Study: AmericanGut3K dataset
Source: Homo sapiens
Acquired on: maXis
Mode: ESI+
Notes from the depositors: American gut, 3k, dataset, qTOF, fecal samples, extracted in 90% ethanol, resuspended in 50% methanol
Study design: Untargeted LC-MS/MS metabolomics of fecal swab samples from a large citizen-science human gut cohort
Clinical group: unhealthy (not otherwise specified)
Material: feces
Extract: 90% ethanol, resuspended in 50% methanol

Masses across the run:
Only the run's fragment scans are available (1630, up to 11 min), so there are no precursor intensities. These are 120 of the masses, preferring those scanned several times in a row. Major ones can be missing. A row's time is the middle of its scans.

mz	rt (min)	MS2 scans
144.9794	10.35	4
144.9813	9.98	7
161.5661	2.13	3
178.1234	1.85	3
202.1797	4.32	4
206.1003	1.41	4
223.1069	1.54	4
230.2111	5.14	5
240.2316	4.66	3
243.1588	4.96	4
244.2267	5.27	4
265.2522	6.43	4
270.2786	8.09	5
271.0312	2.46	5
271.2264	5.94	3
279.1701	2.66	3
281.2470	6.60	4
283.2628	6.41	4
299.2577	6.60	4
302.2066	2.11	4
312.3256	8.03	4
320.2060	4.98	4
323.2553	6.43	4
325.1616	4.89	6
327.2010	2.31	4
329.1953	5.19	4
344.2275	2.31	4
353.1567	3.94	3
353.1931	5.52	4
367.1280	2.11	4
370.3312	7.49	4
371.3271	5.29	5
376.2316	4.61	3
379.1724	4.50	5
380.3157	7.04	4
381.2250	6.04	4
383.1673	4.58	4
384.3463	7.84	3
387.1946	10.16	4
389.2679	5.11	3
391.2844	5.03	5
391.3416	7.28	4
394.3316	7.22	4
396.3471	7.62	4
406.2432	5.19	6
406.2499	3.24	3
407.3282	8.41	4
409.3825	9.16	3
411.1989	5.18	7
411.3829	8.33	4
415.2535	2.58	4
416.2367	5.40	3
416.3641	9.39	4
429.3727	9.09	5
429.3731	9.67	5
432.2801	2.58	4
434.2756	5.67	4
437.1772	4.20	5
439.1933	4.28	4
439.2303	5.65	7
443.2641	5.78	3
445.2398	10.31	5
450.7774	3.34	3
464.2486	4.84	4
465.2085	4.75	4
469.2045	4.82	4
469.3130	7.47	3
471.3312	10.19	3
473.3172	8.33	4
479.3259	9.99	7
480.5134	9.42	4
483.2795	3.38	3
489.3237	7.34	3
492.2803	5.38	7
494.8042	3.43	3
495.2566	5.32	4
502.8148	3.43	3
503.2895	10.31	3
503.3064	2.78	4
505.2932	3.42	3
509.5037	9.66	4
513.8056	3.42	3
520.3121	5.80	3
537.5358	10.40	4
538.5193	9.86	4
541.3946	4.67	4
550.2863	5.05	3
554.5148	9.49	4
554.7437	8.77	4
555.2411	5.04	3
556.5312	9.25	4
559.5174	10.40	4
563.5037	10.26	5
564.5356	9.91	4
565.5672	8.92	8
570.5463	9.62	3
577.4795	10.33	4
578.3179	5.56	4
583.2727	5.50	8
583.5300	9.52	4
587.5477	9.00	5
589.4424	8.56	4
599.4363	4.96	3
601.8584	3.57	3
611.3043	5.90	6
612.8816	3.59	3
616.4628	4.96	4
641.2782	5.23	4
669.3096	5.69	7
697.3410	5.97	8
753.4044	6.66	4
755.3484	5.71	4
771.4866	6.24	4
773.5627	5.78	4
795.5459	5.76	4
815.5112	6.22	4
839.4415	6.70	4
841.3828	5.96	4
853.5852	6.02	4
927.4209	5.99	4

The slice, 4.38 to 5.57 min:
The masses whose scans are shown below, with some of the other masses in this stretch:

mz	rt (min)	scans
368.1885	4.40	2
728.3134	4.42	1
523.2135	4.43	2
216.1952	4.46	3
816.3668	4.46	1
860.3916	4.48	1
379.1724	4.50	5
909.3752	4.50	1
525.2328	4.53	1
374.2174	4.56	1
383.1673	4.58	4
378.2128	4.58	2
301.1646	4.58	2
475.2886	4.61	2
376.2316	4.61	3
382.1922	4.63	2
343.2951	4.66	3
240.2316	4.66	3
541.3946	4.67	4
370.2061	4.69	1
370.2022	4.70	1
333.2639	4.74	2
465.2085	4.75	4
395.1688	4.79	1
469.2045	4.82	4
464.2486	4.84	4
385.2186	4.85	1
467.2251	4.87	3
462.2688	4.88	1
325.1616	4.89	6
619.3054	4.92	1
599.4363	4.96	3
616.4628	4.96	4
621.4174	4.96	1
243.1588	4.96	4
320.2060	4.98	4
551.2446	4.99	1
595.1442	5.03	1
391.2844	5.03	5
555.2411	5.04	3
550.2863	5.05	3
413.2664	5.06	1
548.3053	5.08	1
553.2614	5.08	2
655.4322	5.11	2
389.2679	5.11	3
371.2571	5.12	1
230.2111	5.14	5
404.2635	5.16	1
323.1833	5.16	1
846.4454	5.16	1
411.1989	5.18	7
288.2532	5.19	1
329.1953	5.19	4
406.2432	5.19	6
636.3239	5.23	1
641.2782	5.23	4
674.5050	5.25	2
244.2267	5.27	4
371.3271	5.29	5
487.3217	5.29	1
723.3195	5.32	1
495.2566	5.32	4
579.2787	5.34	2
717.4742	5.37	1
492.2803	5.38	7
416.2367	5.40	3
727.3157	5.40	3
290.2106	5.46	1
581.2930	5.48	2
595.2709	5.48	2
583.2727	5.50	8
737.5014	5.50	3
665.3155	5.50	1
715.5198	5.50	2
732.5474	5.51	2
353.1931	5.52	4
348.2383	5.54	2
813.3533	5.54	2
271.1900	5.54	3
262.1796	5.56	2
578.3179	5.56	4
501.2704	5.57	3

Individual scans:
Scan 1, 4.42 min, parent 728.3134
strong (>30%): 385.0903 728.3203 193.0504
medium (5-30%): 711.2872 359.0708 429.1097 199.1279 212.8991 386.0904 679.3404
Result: Ion formula probably C34H50NO16+. Another ion of the same compound would help confirm this.
Peaks:
m/z 429.1097 C14H23NO14+•
m/z 386.0904 C12H20NO13+
m/z 385.0903 C20H17O8+
m/z 193.0504 C13H7NO+•

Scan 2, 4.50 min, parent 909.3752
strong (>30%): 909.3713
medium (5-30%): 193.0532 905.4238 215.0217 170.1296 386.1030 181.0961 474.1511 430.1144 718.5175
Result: Unassigned.

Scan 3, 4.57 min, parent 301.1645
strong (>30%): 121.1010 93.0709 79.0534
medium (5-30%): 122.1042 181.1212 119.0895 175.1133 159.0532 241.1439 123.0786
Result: Ion formula C15H25O6+; adduct and structure open.
Peaks:
m/z 181.1212 C11H17O2+
m/z 121.1010 C9H13+
m/z 79.0534 C6H7+

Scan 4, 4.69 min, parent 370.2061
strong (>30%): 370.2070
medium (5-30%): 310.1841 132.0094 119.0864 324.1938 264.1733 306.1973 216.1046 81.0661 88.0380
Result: Precursor loses C2H4O2 to 310.1841.

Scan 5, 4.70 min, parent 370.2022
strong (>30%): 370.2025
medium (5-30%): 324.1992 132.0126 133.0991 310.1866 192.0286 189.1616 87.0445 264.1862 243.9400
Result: Not annotated.

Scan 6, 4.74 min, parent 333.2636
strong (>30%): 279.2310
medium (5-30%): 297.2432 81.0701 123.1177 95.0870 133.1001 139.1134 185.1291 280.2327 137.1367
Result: Ion C18H37O5+, likely [M+H]+ of C18H36O5; structure open. This scan alone may not settle the call.
Peaks:
m/z 279.2310 C18H31O2+ (loss of 3 H2O)
m/z 133.1001 C10H13+
m/z 81.0701 C6H9+

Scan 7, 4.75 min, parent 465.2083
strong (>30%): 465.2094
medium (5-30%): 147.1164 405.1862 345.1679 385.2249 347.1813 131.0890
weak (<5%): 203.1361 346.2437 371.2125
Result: Ion formula probably C22H34NaO9+.

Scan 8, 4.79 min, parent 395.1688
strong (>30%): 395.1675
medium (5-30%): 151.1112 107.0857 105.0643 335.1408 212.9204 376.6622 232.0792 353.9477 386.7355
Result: By mass alone: 151.1112 C10H15O+, 107.0857 C8H11+.

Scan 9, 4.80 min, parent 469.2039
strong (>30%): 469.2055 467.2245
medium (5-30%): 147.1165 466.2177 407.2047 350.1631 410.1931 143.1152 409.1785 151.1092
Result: By mass alone: 147.1165 C11H15+.

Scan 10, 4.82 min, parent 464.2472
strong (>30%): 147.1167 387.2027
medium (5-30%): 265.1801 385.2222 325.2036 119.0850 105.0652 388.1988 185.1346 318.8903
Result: Ion formula probably C26H34N5OS+.
Peaks:
m/z 387.2027 C23H25N5O+•
m/z 325.2036 C16H29N4OS+
m/z 185.1346 C11H21S+
m/z 147.1167 C11H15+
m/z 119.0850 C9H11+

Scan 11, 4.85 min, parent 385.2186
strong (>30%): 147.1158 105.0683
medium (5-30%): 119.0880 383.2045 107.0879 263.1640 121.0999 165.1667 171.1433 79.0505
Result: By mass alone: 147.1158 C11H15+.

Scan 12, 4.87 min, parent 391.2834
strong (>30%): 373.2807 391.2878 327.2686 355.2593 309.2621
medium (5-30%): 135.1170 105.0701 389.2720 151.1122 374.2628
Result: Ion C24H39O4+, likely [M+H]+ of C24H38O4; structure open.

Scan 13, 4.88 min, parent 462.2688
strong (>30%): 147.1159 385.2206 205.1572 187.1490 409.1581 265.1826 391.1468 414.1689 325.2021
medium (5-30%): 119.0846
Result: Ion formula C22H40NO9+; adduct and structure open. This scan alone may not settle the call.

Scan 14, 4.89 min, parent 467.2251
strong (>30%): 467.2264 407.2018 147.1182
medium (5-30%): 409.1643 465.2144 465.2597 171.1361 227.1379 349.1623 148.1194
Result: Precursor loses C2H4O2 to 407.2018.

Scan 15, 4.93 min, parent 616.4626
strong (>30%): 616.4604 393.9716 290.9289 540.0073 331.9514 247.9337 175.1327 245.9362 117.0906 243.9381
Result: Ion formula probably C30H66NO11+. This scan alone may not settle the call. Some main peaks are unassigned, so the spectrum may be mixed.

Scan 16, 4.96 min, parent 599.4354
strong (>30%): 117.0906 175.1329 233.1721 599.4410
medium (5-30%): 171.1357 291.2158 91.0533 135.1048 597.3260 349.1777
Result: [M+H]+ of C30H62O11, probably PPG (10), CC(O)COC(C)COC(C)COC(C)COC(C)COC(C)COC(C)COC(C)COC(C)COC(C)CO. Likely class: Organooxygen compounds.
Candidates for C30H62O11 [M+H]+, with the chance of each:
PPG (10), CC(O)COC(C)COC(C)COC(C)COC(C)COC(C)COC(C)COC(C)COC(C)COC(C)CO (0.79)
CC(O)COC(C)COC(C)COC(C)COC(C)COCC(C)OCC(C)OCC(C)OCC(C)OCC(C)O (0.17)
other (0.04)
Peaks:
m/z 599.4410 C30H63O11+ (precursor)
m/z 291.2158 C15H31O5+
m/z 175.1329 C9H19O3+
m/z 117.0906 C6H13O2+
m/z 91.0533 C7H7+

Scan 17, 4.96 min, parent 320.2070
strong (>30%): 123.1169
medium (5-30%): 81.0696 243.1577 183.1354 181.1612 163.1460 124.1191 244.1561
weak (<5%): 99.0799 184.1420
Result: Ion C15H30NO6+, likely [M+NH4]+ of C15H26O6; structure open. This scan alone may not settle the call.
Peaks:
m/z 243.1577 C13H23O4+ (loss of C2H7NO2)
m/z 123.1169 C9H15+
m/z 99.0799 C6H11O+
m/z 81.0696 C6H9+

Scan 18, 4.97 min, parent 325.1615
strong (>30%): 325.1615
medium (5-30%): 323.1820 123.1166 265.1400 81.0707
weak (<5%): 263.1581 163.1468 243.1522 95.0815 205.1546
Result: Ion formula probably C15H26NaO6+. This scan alone may not settle the call.

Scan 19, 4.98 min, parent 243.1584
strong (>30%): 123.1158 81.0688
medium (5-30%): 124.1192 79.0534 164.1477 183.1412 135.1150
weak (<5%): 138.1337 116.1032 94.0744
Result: Ion C13H23O4+, likely [M+H]+ of C13H22O4; structure open. This scan alone may not settle the call.
Peaks:
m/z 123.1158 C9H15+
m/z 81.0688 C6H9+
m/z 79.0534 C6H7+

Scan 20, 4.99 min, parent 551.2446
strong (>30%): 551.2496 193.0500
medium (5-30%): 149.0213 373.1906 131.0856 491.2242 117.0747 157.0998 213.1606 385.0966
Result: By mass alone: 131.0856 C10H11+.

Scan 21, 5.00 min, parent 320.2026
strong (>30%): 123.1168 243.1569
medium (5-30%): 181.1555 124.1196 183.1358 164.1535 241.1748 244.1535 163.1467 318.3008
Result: By mass alone: 123.1168 C9H15+.

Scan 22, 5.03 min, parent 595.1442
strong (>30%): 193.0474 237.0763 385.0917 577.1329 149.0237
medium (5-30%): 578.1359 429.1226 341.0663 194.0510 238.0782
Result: Ion formula C30H27O13+; adduct and structure open. This scan alone may not settle the call.

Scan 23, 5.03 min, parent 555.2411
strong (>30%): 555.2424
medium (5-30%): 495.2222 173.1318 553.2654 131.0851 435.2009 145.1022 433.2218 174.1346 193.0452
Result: By mass alone: 173.1318 C13H17+, 131.0851 C10H11+.

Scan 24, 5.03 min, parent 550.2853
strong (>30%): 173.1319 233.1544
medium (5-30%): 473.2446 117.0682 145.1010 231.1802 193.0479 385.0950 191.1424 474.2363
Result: Ion formula C25H44NO12+; adduct and structure open.
Peaks:
m/z 193.0479 C10H9O4+
m/z 191.1424 C13H19O+
m/z 173.1319 C13H17+
m/z 145.1010 C11H13+

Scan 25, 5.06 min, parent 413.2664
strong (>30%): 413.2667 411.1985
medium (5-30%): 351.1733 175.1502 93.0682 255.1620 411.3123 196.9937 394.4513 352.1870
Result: Comes out with scan 12, and the two masses fit one molecule, C24H38O4, as [M+H]+ there and [M+Na]+ here. So this ion is probably C24H38NaO4+.

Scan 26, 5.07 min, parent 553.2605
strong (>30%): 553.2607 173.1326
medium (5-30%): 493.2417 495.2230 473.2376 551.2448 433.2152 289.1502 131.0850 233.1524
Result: Ion C26H42NaO11+, likely [M+Na]+ of C26H42O11; structure open.
Peaks:
m/z 553.2607 C26H42NaO11+ (precursor)
m/z 493.2417 C26H37O9+
m/z 473.2376 C23H37O10+ (loss of C3H5NaO)
m/z 233.1524 C15H21O2+
m/z 173.1326 C13H17+
m/z 131.0850 C10H11+

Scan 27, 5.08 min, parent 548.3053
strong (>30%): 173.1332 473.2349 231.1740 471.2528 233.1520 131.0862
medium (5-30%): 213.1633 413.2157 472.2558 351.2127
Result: Elutes with scan 26, and the two masses fit one molecule, C26H42O11, as [M+Na]+ there and [M+NH4]+ here. That would make the ion C26H46NO11+.

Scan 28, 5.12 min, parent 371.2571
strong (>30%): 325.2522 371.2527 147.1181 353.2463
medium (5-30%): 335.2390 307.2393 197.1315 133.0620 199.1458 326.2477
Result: Precursor loses H2O to 353.2463, CH2O2 + H2O to 307.2393.

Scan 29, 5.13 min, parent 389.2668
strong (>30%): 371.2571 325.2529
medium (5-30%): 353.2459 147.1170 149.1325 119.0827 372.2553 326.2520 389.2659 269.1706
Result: Ion formula C24H37O4+; adduct and structure open. This scan alone may not settle the call.
Candidates for C24H36O4 [M+H]+, with the chance of each:
3,12-Diketocholanic acid, CC(CCC(=O)O)C1CCC2C3CCC4CC(=O)CCC4(C)C3CC(=O)C12C (0.21)
other (0.79)
Peaks:
m/z 371.2571 C24H35O3+ (loss of H2O)
m/z 353.2459 C24H33O2+ (loss of 2 H2O)
m/z 149.1325 C11H17+
m/z 147.1170 C11H15+

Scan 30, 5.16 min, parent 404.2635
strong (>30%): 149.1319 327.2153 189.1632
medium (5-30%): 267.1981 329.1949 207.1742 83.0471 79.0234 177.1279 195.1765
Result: Ion formula probably C20H38NO7+.
Peaks:
m/z 329.1949 C17H29O6+ (loss of C3H9NO)
m/z 327.2153 C18H31O5+ (loss of C2H7NO2)
m/z 207.1742 C14H23O+
m/z 189.1632 C14H21+
m/z 149.1319 C11H17+

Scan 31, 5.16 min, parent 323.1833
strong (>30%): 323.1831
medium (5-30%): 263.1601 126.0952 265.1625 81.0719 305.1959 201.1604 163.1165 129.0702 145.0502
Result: Ion formula probably C16H28NaO5+. This scan alone may not settle the call.

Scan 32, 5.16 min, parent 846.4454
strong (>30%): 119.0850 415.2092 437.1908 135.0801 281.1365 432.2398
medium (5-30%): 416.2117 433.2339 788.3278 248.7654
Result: Ion formula probably C48H64NO12+. Another ion of the same compound would help confirm this.
Peaks:
m/z 433.2339 C28H33O4+
m/z 415.2092 C24H31O6+
m/z 281.1365 C15H21O5+
m/z 135.0801 C9H11O+
m/z 119.0850 C9H11+

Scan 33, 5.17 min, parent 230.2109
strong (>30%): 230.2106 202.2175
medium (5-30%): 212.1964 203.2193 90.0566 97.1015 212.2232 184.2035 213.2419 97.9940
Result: Ion formula C13H28NO2+; adduct and structure open. This scan alone may not settle the call.

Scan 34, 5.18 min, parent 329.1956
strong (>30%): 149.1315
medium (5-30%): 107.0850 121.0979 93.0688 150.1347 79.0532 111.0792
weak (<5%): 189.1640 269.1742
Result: Ion C17H29O6+, likely [M+H]+ of C17H28O6; structure open. Likely class: Carboxylic acids and derivatives.
Peaks:
m/z 269.1742 C15H25O4+ (loss of C2H4O2)
m/z 189.1640 C14H21+
m/z 149.1315 C11H17+
m/z 111.0792 C7H11O+
m/z 107.0850 C8H11+
m/z 93.0688 C7H9+
m/z 79.0532 C6H7+

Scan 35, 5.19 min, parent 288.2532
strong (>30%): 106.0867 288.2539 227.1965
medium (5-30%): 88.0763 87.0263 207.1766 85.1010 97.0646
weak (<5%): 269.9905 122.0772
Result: By mass alone: 85.1010 C6H13+.

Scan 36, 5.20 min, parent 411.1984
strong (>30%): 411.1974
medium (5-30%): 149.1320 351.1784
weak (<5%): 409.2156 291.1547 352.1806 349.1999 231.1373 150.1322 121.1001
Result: Ion formula probably C19H32NaO8+. This scan alone may not settle the call.
Peaks:
m/z 411.1974 C19H32NaO8+ (precursor)
m/z 351.1784 C19H27O6+
m/z 291.1547 C15H24NaO4+
m/z 149.1320 C11H17+
m/z 121.1001 C9H13+

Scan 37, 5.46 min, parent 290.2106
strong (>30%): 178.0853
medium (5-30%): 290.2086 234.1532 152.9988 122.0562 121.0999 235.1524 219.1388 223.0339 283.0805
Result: Ion formula probably C18H28NO2+. Another ion of the same compound would help confirm this.
Peaks:
m/z 290.2086 C18H28NO2+ (precursor)
m/z 178.0853 C10H12NO2+
m/z 121.0999 C9H13+

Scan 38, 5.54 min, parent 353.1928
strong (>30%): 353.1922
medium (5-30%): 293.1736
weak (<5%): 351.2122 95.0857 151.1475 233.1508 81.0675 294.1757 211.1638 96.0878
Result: Ion C17H30NaO6+, likely [M+Na]+ of C17H30O6; structure open.
Candidates for C17H30O6 [M+Na]+, with the chance of each:
(3,7-diacetyloxy-2,8-dimethylnonan-5-yl) acetate, CC(=O)OC(CC(OC(C)=O)C(C)C)CC(OC(C)=O)C(C)C (0.11)
2,2-bis(acetyloxymethyl)nonyl acetate, CCCCCCCC(COC(C)=O)(COC(C)=O)COC(C)=O (0.11)
other (0.78)
Peaks:
m/z 353.1922 C17H30NaO6+ (precursor)
m/z 293.1736 C17H25O4+
m/z 233.1508 C13H22NaO2+
m/z 151.1475 C11H19+
m/z 95.0857 C7H11+

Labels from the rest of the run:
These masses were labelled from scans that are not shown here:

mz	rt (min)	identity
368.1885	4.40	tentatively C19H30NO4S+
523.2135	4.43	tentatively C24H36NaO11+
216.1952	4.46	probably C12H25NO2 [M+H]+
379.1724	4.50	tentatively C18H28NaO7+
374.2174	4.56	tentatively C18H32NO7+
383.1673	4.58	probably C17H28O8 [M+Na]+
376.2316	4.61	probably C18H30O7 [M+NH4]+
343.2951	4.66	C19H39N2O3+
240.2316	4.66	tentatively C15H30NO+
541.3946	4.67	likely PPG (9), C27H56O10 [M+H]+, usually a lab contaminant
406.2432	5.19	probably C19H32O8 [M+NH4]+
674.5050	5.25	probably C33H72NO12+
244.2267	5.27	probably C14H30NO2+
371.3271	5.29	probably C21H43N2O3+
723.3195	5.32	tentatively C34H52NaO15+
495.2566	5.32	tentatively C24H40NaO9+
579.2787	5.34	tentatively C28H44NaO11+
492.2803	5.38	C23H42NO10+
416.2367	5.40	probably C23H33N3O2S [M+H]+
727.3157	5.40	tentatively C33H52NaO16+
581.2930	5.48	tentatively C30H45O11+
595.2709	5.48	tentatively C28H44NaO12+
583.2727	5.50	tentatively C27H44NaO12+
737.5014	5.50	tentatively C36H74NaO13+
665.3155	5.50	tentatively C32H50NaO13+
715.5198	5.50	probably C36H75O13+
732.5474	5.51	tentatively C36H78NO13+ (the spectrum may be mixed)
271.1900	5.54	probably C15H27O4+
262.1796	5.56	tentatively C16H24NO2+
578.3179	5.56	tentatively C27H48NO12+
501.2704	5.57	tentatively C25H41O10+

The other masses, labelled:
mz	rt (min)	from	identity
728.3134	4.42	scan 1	tentatively C34H50NO16+
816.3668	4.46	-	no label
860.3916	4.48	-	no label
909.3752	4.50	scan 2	no label
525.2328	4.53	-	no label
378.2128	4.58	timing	probably [M+NH4]+ of the molecule that gives 383.1673 (C17H28O8)
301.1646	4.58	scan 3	C15H25O6+
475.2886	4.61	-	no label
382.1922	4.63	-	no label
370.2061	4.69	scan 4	no label
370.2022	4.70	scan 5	no label
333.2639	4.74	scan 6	probably C18H36O5 [M+H]+
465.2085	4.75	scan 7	tentatively C22H34NaO9+
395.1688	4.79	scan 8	no label
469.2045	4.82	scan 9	no label
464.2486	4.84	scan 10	tentatively C26H34N5OS+
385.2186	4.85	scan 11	no label
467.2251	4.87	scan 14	no label
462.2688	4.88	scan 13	probably C22H40NO9+
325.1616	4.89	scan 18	tentatively C15H26NaO6+
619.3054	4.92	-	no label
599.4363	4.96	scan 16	likely PPG (10), C30H62O11 [M+H]+, usually a lab contaminant
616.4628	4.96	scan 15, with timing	probably [M+NH4]+ of the molecule that gives 599.4363 (likely PPG (10)), usually a lab contaminant
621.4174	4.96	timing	probably [M+Na]+ of the molecule that gives 599.4363 (likely PPG (10)), usually a lab contaminant
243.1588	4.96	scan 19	probably C13H22O4 [M+H]+
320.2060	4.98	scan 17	probably C15H26O6 [M+NH4]+
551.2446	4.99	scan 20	no label
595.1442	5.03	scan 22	probably C30H27O13+
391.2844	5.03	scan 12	probably C24H38O4 [M+H]+
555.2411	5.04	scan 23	no label
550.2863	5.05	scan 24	C25H44NO12+
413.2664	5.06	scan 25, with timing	probably [M+Na]+ of the molecule that gives 391.2844 (C24H38O4)
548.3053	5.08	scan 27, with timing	probably [M+NH4]+ of the molecule that gives 553.2614 (C26H42O11)
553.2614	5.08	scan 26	probably C26H42O11 [M+Na]+
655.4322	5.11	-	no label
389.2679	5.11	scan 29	probably C24H37O4+
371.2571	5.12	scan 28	no label
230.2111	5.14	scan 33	probably C13H28NO2+
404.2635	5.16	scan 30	tentatively C20H38NO7+
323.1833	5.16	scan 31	tentatively C16H28NaO5+
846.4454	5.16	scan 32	tentatively C48H64NO12+
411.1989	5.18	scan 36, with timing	probably [M+Na]+ of the molecule that gives 406.2432 (C19H32O8)
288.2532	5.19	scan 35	no label
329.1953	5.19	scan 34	probably C17H28O6 [M+H]+
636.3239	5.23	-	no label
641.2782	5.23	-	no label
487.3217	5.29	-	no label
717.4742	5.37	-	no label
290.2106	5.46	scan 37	tentatively C18H28NO2+
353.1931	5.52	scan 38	probably C17H30O6 [M+Na]+
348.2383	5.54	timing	probably [M+NH4]+ of the molecule that gives 353.1931 (C17H30O6)
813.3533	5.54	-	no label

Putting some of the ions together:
- At 4.58 min, 2 masses probably come from one molecule, C17H28O8: 383.1673 [M+Na]+ and 378.2128 [M+NH4]+.
- At 4.96 min, 3 masses probably come from one molecule, likely PPG (10) (C30H62O11), usually a lab contaminant: 599.4363 [M+H]+, 621.4174 [M+Na]+ and 616.4628 [M+NH4]+.
- At 5.03 min, 2 masses probably come from one molecule, C24H38O4: 391.2844 [M+H]+ and 413.2664 [M+Na]+.
- At 5.08 min, 2 masses probably come from one molecule, C26H42O11: 553.2614 [M+Na]+ and 548.3053 [M+NH4]+.
- At 5.19 min, 2 masses probably come from one molecule, C19H32O8: 406.2432 [M+NH4]+ and 411.1989 [M+Na]+.
- At 5.52 min, 2 masses probably come from one molecule, C17H30O6: 353.1931 [M+Na]+ and 348.2383 [M+NH4]+.